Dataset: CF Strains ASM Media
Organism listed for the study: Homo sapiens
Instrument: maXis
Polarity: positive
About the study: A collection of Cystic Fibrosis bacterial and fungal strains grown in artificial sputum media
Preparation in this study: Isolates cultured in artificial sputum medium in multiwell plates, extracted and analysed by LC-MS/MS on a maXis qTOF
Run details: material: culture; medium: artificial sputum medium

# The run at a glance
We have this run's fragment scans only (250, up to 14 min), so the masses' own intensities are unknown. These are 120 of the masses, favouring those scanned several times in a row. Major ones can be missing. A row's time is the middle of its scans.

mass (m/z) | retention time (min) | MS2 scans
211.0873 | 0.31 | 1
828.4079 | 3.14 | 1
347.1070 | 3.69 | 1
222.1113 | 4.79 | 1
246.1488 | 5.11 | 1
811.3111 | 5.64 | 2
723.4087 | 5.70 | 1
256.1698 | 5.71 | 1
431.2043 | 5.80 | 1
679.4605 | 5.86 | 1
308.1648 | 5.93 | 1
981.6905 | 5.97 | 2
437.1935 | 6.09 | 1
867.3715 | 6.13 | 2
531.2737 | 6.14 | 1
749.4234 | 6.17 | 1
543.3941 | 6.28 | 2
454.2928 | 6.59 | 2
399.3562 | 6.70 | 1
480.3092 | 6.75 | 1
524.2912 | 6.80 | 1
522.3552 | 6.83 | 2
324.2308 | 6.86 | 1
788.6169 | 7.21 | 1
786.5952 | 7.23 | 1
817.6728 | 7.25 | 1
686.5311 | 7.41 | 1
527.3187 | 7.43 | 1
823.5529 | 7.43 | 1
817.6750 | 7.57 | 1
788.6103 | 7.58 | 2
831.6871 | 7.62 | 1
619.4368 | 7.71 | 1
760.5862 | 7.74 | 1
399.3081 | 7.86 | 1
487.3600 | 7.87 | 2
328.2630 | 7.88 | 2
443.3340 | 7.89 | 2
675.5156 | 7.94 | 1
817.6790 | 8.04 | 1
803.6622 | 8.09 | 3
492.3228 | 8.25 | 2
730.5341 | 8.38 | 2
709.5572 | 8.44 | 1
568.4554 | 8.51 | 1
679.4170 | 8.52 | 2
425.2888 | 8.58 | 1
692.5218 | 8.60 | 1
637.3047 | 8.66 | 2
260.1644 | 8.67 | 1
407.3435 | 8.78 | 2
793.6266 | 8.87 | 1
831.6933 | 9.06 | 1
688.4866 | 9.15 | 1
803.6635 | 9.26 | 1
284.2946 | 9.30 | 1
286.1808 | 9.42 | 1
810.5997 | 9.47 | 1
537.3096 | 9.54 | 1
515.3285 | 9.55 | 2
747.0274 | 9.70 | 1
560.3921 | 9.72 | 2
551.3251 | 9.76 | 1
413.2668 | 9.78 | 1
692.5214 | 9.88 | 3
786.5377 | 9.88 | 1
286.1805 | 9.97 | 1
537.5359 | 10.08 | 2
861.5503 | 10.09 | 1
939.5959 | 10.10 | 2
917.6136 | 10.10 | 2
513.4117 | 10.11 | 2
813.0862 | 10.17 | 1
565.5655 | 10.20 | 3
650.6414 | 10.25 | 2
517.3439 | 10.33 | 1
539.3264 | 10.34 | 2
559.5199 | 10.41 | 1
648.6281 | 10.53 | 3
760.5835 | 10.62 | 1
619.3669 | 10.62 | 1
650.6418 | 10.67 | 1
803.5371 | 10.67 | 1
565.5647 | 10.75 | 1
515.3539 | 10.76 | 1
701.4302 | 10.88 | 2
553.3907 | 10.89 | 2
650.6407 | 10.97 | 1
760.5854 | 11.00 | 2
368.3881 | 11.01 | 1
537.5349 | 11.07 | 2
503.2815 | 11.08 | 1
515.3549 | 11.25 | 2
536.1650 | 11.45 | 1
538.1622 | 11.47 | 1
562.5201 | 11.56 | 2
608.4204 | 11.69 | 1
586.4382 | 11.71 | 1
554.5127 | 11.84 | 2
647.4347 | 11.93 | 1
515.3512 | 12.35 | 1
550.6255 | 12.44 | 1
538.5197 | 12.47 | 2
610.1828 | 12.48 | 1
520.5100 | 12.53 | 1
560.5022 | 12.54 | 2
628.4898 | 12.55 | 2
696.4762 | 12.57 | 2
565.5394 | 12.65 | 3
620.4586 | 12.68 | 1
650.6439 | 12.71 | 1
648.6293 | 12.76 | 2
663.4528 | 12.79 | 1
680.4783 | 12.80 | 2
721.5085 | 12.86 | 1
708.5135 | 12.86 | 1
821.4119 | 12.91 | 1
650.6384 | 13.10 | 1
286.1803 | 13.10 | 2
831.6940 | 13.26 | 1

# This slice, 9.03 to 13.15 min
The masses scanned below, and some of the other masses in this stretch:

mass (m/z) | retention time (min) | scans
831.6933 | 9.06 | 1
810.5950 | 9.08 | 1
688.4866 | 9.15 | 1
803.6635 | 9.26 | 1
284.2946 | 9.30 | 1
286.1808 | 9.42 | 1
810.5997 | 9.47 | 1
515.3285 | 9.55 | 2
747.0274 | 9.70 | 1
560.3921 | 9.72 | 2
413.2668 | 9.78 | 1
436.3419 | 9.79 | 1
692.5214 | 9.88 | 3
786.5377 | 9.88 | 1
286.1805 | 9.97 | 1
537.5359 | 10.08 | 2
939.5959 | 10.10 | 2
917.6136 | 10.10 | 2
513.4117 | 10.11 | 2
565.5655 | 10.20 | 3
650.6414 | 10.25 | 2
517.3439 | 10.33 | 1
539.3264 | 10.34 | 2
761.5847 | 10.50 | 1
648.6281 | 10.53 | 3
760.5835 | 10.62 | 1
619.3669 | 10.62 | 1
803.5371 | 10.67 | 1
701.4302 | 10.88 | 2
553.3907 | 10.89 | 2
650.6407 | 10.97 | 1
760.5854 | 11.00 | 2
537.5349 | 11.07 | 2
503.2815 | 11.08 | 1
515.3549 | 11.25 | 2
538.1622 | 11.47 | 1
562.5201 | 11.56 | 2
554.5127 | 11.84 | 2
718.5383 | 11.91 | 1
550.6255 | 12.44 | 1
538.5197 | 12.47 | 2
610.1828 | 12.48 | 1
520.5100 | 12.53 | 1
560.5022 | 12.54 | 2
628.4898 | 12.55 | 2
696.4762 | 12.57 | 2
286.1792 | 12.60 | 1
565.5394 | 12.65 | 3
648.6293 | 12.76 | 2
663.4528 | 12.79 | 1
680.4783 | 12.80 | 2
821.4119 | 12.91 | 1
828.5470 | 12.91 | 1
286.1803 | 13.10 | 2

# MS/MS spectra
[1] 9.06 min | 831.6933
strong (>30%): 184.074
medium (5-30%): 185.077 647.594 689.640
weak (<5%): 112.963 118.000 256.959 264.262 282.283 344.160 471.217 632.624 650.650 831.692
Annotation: Tentatively the lipid SM 42:1;O3 (C47H95N2O7P, [M+H]+).
Peaks:
  184.074 = C5H15NO4P+
  831.692 = C47H96N2O7P+ (precursor)

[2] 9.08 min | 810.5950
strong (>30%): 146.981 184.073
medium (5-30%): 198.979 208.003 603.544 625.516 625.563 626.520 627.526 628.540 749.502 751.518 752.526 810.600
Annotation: Probably PC 38:4, C46H84NO8P, as [M+H]+.
Peaks:
  184.073 = C5H15NO4P+
  198.979 = C7H4O5P+
  628.540 = C37H75NO4P+
  752.526 = C42H75NO8P+ loss of C4H10
  810.600 = C46H85NO8P+ (precursor)

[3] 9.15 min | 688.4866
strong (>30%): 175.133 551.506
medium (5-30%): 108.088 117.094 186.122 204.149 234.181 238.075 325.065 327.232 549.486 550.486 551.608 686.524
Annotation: Not annotated.

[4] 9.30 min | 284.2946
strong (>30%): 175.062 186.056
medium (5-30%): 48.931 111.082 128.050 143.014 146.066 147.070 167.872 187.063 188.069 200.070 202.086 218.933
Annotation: Ion formula probably C18H38NO+. Some main peaks are unassigned, so the spectrum may be mixed.

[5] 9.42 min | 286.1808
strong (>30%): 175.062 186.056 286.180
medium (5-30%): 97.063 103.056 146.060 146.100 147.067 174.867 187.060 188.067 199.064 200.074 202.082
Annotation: Likely formula C18H23NO2 ([M+H]+, ion C18H24NO2+).

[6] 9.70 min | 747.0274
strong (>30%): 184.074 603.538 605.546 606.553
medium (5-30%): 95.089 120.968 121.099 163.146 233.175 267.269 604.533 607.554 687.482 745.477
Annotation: Unknown.

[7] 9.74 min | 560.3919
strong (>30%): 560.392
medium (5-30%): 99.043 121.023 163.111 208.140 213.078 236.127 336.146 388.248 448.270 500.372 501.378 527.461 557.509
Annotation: Likely formula C31H55NO6 ([M+Na]+, ion C31H55NNaO6+). A better scan would help confirm this.
Peaks:
  99.043 = C5H7O2+
  388.248 = C21H35NNaO4+
  448.270 = C23H39NNaO6+
  500.372 = C29H51NNaO4+ loss of C2H4O2
  560.392 = C31H55NNaO6+ (precursor)

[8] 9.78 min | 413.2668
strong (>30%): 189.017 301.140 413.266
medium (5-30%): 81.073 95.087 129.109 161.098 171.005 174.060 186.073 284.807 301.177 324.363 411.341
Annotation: [M+Na]+ of C24H38O4; a weak lead is Dioctyl Phthalate, CCCCCCCCOC(=O)c1ccccc1C(=O)OCCCCCCCC or something close to it. Likely class: Benzene and substituted derivatives.
Structure candidates for C24H38O4 [M+Na]+, most likely first:
  32% Dioctyl Phthalate, CCCCCCCCOC(=O)c1ccccc1C(=O)OCCCCCCCC
  21% Diisooctyl phthalate, CC(C)CCCCCOC(=O)c1ccccc1C(=O)OCCCCCC(C)C
  5% CCCCCCC(C)OC(=O)c1ccccc1C(=O)OC(C)CCCCCC
  42% not listed
Peaks:
  301.140 = C16H22NaO4+
  301.177 = C17H26NaO3+
  413.266 = C24H38NaO4+ (precursor)

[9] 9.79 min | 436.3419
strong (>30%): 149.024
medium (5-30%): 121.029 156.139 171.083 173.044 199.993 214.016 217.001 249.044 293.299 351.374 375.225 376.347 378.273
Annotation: Ion formula probably C26H46NO4+. Likely class: Benzene and substituted derivatives.
Structure candidates for C26H42O4 [M+NH4]+, most likely first:
  9% Dinonyl phthalate, CCCCCCCCCOC(=O)c1ccccc1C(=O)OCCCCCCCCC
  4% Octyl decyl phthalate, CCCCCCCCCCOC(=O)c1ccccc1C(=O)OCCCCCCCC
  87% not listed
Peaks:
  121.029 = C7H5O2+
  149.024 = C8H5O3+
  156.139 = C9H18NO+

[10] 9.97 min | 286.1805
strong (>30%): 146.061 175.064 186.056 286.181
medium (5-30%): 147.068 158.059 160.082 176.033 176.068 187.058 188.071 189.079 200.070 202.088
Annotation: Likely formula C18H23NO2 ([M+H]+, ion C18H24NO2+).
Structure candidates for C18H23NO2 [M+H]+, most likely first:
  29% 1-hydroxy-2-(non-1-en-1-yl)quinolin-4-one, CCCCCCCC=Cc1cc(=O)c2ccccc2n1O
  3% 3-(3-cyclohexylpropyl)-4-hydroxy-1H-quinolin-2-one, O=c1[nH]c2ccccc2c(O)c1CCCC1CCCCC1
  68% not listed
Peaks:
  146.061 = C9H8NO+
  158.059 = C10H8NO+
  186.056 = C11H8NO2+
  188.071 = C11H10NO2+ loss of C7H14
  200.070 = C12H10NO2+ loss of C6H14
  286.181 = C18H24NO2+ (precursor)

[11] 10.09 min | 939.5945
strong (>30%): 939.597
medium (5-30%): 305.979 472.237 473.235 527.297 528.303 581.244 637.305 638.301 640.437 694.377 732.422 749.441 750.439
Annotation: Tentatively CC(C)(C)c1cc(CCC(=O)OCC(CO)(COC(=O)CCc2cc(C(C)(C)C)c(O)c(C(C)(C)C)c2)COC(=O)CCc2cc(C(C)(C)C)c(O)c(C(C)(C)C)c2)cc(C(C)(C)C)c1O (C56H84O10, [M+Na]+). This ion alone may not settle the call.
Peaks:
  637.305 = C36H45O10+
  749.441 = C46H62NaO7+
  939.597 = C56H84NaO10+ (precursor)

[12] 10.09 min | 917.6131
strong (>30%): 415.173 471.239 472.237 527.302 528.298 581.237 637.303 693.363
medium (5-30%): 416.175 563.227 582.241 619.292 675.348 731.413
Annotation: Comes out with scan 11, and the two masses fit one molecule, C56H84O10, as [M+Na]+ there and [M+H]+ here. Tentatively CC(C)(C)c1cc(CCC(=O)OCC(CO)(COC(=O)CCc2cc(C(C)(C)C)c(O)c(C(C)(C)C)c2)COC(=O)CCc2cc(C(C)(C)C)c(O)c(C(C)(C)C)c2)cc(C(C)(C)C)c1O (C56H84O10, [M+H]+). A better scan would help confirm this.
Structure candidates for C56H84O10 [M+H]+, most likely first:
  68% CC(C)(C)c1cc(CCC(=O)OCC(CO)(COC(=O)CCc2cc(C(C)(C)C)c(O)c(C(C)(C)C)c2)COC(=O)CCc2cc(C(C)(C)C)c(O)c(C(C)(C)C)c2)cc(C(C)(C)C)c1O
  32% not listed
Peaks:
  415.173 = C23H27O7+
  471.239 = C27H35O7+
  527.302 = C31H43O7+
  563.227 = C32H35O9+
  581.237 = C32H37O10+
  619.292 = C36H43O9+
  637.303 = C36H45O10+
  675.348 = C40H51O9+
  693.363 = C40H53O10+
  731.413 = C44H59O9+

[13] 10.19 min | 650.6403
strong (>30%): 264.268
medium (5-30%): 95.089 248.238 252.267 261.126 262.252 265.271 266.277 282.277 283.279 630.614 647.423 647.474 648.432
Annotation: Tentatively the lipid Cer 42:1;O2 (C42H83NO3, [M+H]+).
Peaks:
  248.238 = C17H30N+
  252.267 = C17H34N+
  262.252 = C18H32N+
  264.268 = C18H34N+
  282.277 = C18H36NO+

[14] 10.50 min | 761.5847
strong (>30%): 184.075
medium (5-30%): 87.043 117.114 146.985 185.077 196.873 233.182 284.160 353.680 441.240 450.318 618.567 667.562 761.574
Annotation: Ion formula probably C42H83NO8P+. The selected precursor is its M+1 isotope peak.

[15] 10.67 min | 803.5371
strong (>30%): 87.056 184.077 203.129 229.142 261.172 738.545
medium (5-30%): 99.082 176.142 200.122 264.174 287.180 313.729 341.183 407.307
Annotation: Fragments with one fitting formula: 99.082 C6H11O+, 87.056 C3H7N2O+.

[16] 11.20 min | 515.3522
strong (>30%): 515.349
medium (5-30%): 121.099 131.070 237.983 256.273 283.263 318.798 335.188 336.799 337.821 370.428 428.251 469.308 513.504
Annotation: Precursor loses C2H6O to 469.308.

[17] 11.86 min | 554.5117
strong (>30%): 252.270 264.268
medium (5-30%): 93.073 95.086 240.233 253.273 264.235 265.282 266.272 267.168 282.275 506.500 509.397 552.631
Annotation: Probably Cer 34:1;O3, C34H67NO4, as [M+H]+.
Peaks:
  95.086 = C7H11+
  240.233 = C15H30NO+
  252.270 = C17H34N+
  264.268 = C18H34N+

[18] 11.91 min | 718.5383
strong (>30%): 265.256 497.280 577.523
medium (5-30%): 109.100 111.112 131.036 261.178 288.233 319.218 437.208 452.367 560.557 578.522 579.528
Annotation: The ion is C39H77NO8P+.

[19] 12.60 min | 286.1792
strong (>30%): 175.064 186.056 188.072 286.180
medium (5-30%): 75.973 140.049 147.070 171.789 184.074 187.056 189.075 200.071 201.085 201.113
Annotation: The ion is C18H24NO2+. A better scan would help confirm this.

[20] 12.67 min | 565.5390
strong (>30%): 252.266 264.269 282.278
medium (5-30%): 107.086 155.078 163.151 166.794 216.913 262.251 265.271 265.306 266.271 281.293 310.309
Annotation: Ion formula probably C36H70NO3+. The selected precursor is its M+1 isotope peak.

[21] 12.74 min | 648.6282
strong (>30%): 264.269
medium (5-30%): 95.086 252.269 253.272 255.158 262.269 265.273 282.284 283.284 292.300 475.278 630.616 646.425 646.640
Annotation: Probably Cer 42:2;O2, C42H81NO3, as [M+H]+.
Peaks:
  95.086 = C7H11+
  252.269 = C17H34N+
  264.269 = C18H34N+
  292.300 = C20H38N+
  630.616 = C42H80NO2+ loss of H2O

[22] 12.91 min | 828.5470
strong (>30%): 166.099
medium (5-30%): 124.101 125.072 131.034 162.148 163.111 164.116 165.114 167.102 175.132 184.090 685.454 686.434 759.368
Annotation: Fragments with one fitting formula: 162.148 C8H20NO2+, 125.072 C6H9N2O+.

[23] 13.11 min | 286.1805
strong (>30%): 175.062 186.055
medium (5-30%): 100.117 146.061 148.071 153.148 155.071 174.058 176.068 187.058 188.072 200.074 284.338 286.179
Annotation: Likely formula C18H23NO2 ([M+H]+, ion C18H24NO2+).
Structure candidates for C18H23NO2 [M+H]+, most likely first:
  20% 1-hydroxy-2-(non-1-en-1-yl)quinolin-4-one, CCCCCCCC=Cc1cc(=O)c2ccccc2n1O
  5% 1-hydroxy-2-[(E)-non-2-enyl]quinolin-4-one, CCCCCCC=CCc1cc(=O)c2ccccc2n1O
  4% 3-(3-cyclohexylpropyl)-4-hydroxy-1H-quinolin-2-one, O=c1[nH]c2ccccc2c(O)c1CCCC1CCCCC1
  71% not listed
Peaks:
  146.061 = C9H8NO+
  186.055 = C11H8NO2+
  188.072 = C11H10NO2+ loss of C7H14
  286.179 = C18H24NO2+ (precursor)

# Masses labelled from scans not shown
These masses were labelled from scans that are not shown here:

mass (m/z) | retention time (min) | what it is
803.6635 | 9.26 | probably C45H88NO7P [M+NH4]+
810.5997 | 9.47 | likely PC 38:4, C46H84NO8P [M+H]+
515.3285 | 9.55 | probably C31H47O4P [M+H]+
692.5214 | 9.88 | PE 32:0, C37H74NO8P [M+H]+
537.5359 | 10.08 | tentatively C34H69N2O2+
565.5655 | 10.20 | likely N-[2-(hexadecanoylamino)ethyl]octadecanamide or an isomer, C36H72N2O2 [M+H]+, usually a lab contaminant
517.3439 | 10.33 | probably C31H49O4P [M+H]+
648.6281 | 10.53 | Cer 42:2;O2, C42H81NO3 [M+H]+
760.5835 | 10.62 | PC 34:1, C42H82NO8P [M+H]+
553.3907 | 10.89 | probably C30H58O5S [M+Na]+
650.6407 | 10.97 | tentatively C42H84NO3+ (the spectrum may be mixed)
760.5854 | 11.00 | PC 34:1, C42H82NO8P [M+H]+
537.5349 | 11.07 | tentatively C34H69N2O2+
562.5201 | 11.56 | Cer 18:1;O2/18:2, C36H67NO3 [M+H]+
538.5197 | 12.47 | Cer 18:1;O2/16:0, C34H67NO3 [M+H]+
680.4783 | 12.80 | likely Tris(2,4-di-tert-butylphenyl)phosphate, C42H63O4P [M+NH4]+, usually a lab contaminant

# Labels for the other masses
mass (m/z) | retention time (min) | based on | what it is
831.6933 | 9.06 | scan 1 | tentatively SM 42:1;O3, C47H95N2O7P [M+H]+
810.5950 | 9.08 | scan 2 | likely PC 38:4, C46H84NO8P [M+H]+
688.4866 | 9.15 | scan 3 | unknown
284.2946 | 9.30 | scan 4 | tentatively C18H38NO+ (the spectrum may be mixed)
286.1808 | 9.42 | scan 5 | probably C18H23NO2 [M+H]+
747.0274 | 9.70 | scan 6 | unknown
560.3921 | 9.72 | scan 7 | probably C31H55NO6 [M+Na]+
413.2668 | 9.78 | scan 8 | tentatively Dioctyl Phthalate or an isomer, C24H38O4 [M+Na]+, usually a lab contaminant
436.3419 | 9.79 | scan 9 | tentatively C26H46NO4+
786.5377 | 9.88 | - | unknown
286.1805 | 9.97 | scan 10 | probably C18H23NO2 [M+H]+
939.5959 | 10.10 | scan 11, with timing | probably [M+Na]+ of the molecule that gives 917.6136 (C56H84O10), usually a lab contaminant
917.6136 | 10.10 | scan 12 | tentatively CC(C)(C)c1cc(CCC(=O)OCC(CO)(COC(=O)CCc2cc(C(C)(C)C)c(O)c(C(C)(C)C)c2)COC(=O)CCc2cc(C(C)(C)C)c(O)c(C(C)(C)C)c2)cc(C(C)(C)C)c1O, C56H84O10 [M+H]+, usually a lab contaminant
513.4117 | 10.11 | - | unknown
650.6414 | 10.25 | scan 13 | tentatively Cer 42:1;O2, C42H83NO3 [M+H]+
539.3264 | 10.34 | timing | probably [M+Na]+ of the molecule that gives 517.3439 (C31H49O4P)
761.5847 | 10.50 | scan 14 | perhaps an isotope peak of C42H83NO8P+
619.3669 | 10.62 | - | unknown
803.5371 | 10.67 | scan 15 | unknown
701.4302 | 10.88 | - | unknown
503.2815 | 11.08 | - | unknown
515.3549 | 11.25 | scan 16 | unknown
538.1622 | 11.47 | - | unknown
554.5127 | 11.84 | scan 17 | likely Cer 34:1;O3, C34H67NO4 [M+H]+
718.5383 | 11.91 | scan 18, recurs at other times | probably C39H77NO8P+ (perhaps background, or a peak's tail)
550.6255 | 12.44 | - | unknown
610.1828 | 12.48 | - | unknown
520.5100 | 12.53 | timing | probably [M+H-H2O]+ of the molecule that gives 538.5197 (Cer 18:1;O2/16:0)
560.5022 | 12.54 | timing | probably [M+Na]+ of the molecule that gives 538.5197 (Cer 18:1;O2/16:0)
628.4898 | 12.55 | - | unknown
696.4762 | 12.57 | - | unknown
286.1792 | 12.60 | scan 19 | probably C18H24NO2+
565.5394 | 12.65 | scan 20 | perhaps an isotope peak of C36H70NO3+
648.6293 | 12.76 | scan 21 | likely Cer 42:2;O2, C42H81NO3 [M+H]+
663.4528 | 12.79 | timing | probably [M+H]+ of the molecule that gives 680.4783 (likely Tris(2,4-di-tert-butylphenyl)phosphate), usually a lab contaminant
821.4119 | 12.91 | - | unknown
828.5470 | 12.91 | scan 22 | unknown
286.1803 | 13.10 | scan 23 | probably C18H23NO2 [M+H]+

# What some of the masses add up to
- At 10.10 min, 2 masses probably come from one molecule, tentatively CC(C)(C)c1cc(CCC(=O)OCC(CO)(COC(=O)CCc2cc(C(C)(C)C)c(O)c(C(C)(C)C)c2)COC(=O)CCc2cc(C(C)(C)C)c(O)c(C(C)(C)C)c2)cc(C(C)(C)C)c1O (C56H84O10), usually a lab contaminant: 917.6136 [M+H]+ and 939.5959 [M+Na]+.
- At 10.33 min, 2 masses probably come from one molecule, C31H49O4P: 517.3439 [M+H]+ and 539.3264 [M+Na]+.
- At 12.47 min, 3 masses probably come from one molecule, Cer 18:1;O2/16:0 (C34H67NO3): 538.5197 [M+H]+, 560.5022 [M+Na]+ and 520.5100 [M+H-H2O]+.
- At 12.80 min, 2 masses probably come from one molecule, likely Tris(2,4-di-tert-butylphenyl)phosphate (C42H63O4P), usually a lab contaminant: 680.4783 [M+NH4]+ and 663.4528 [M+H]+.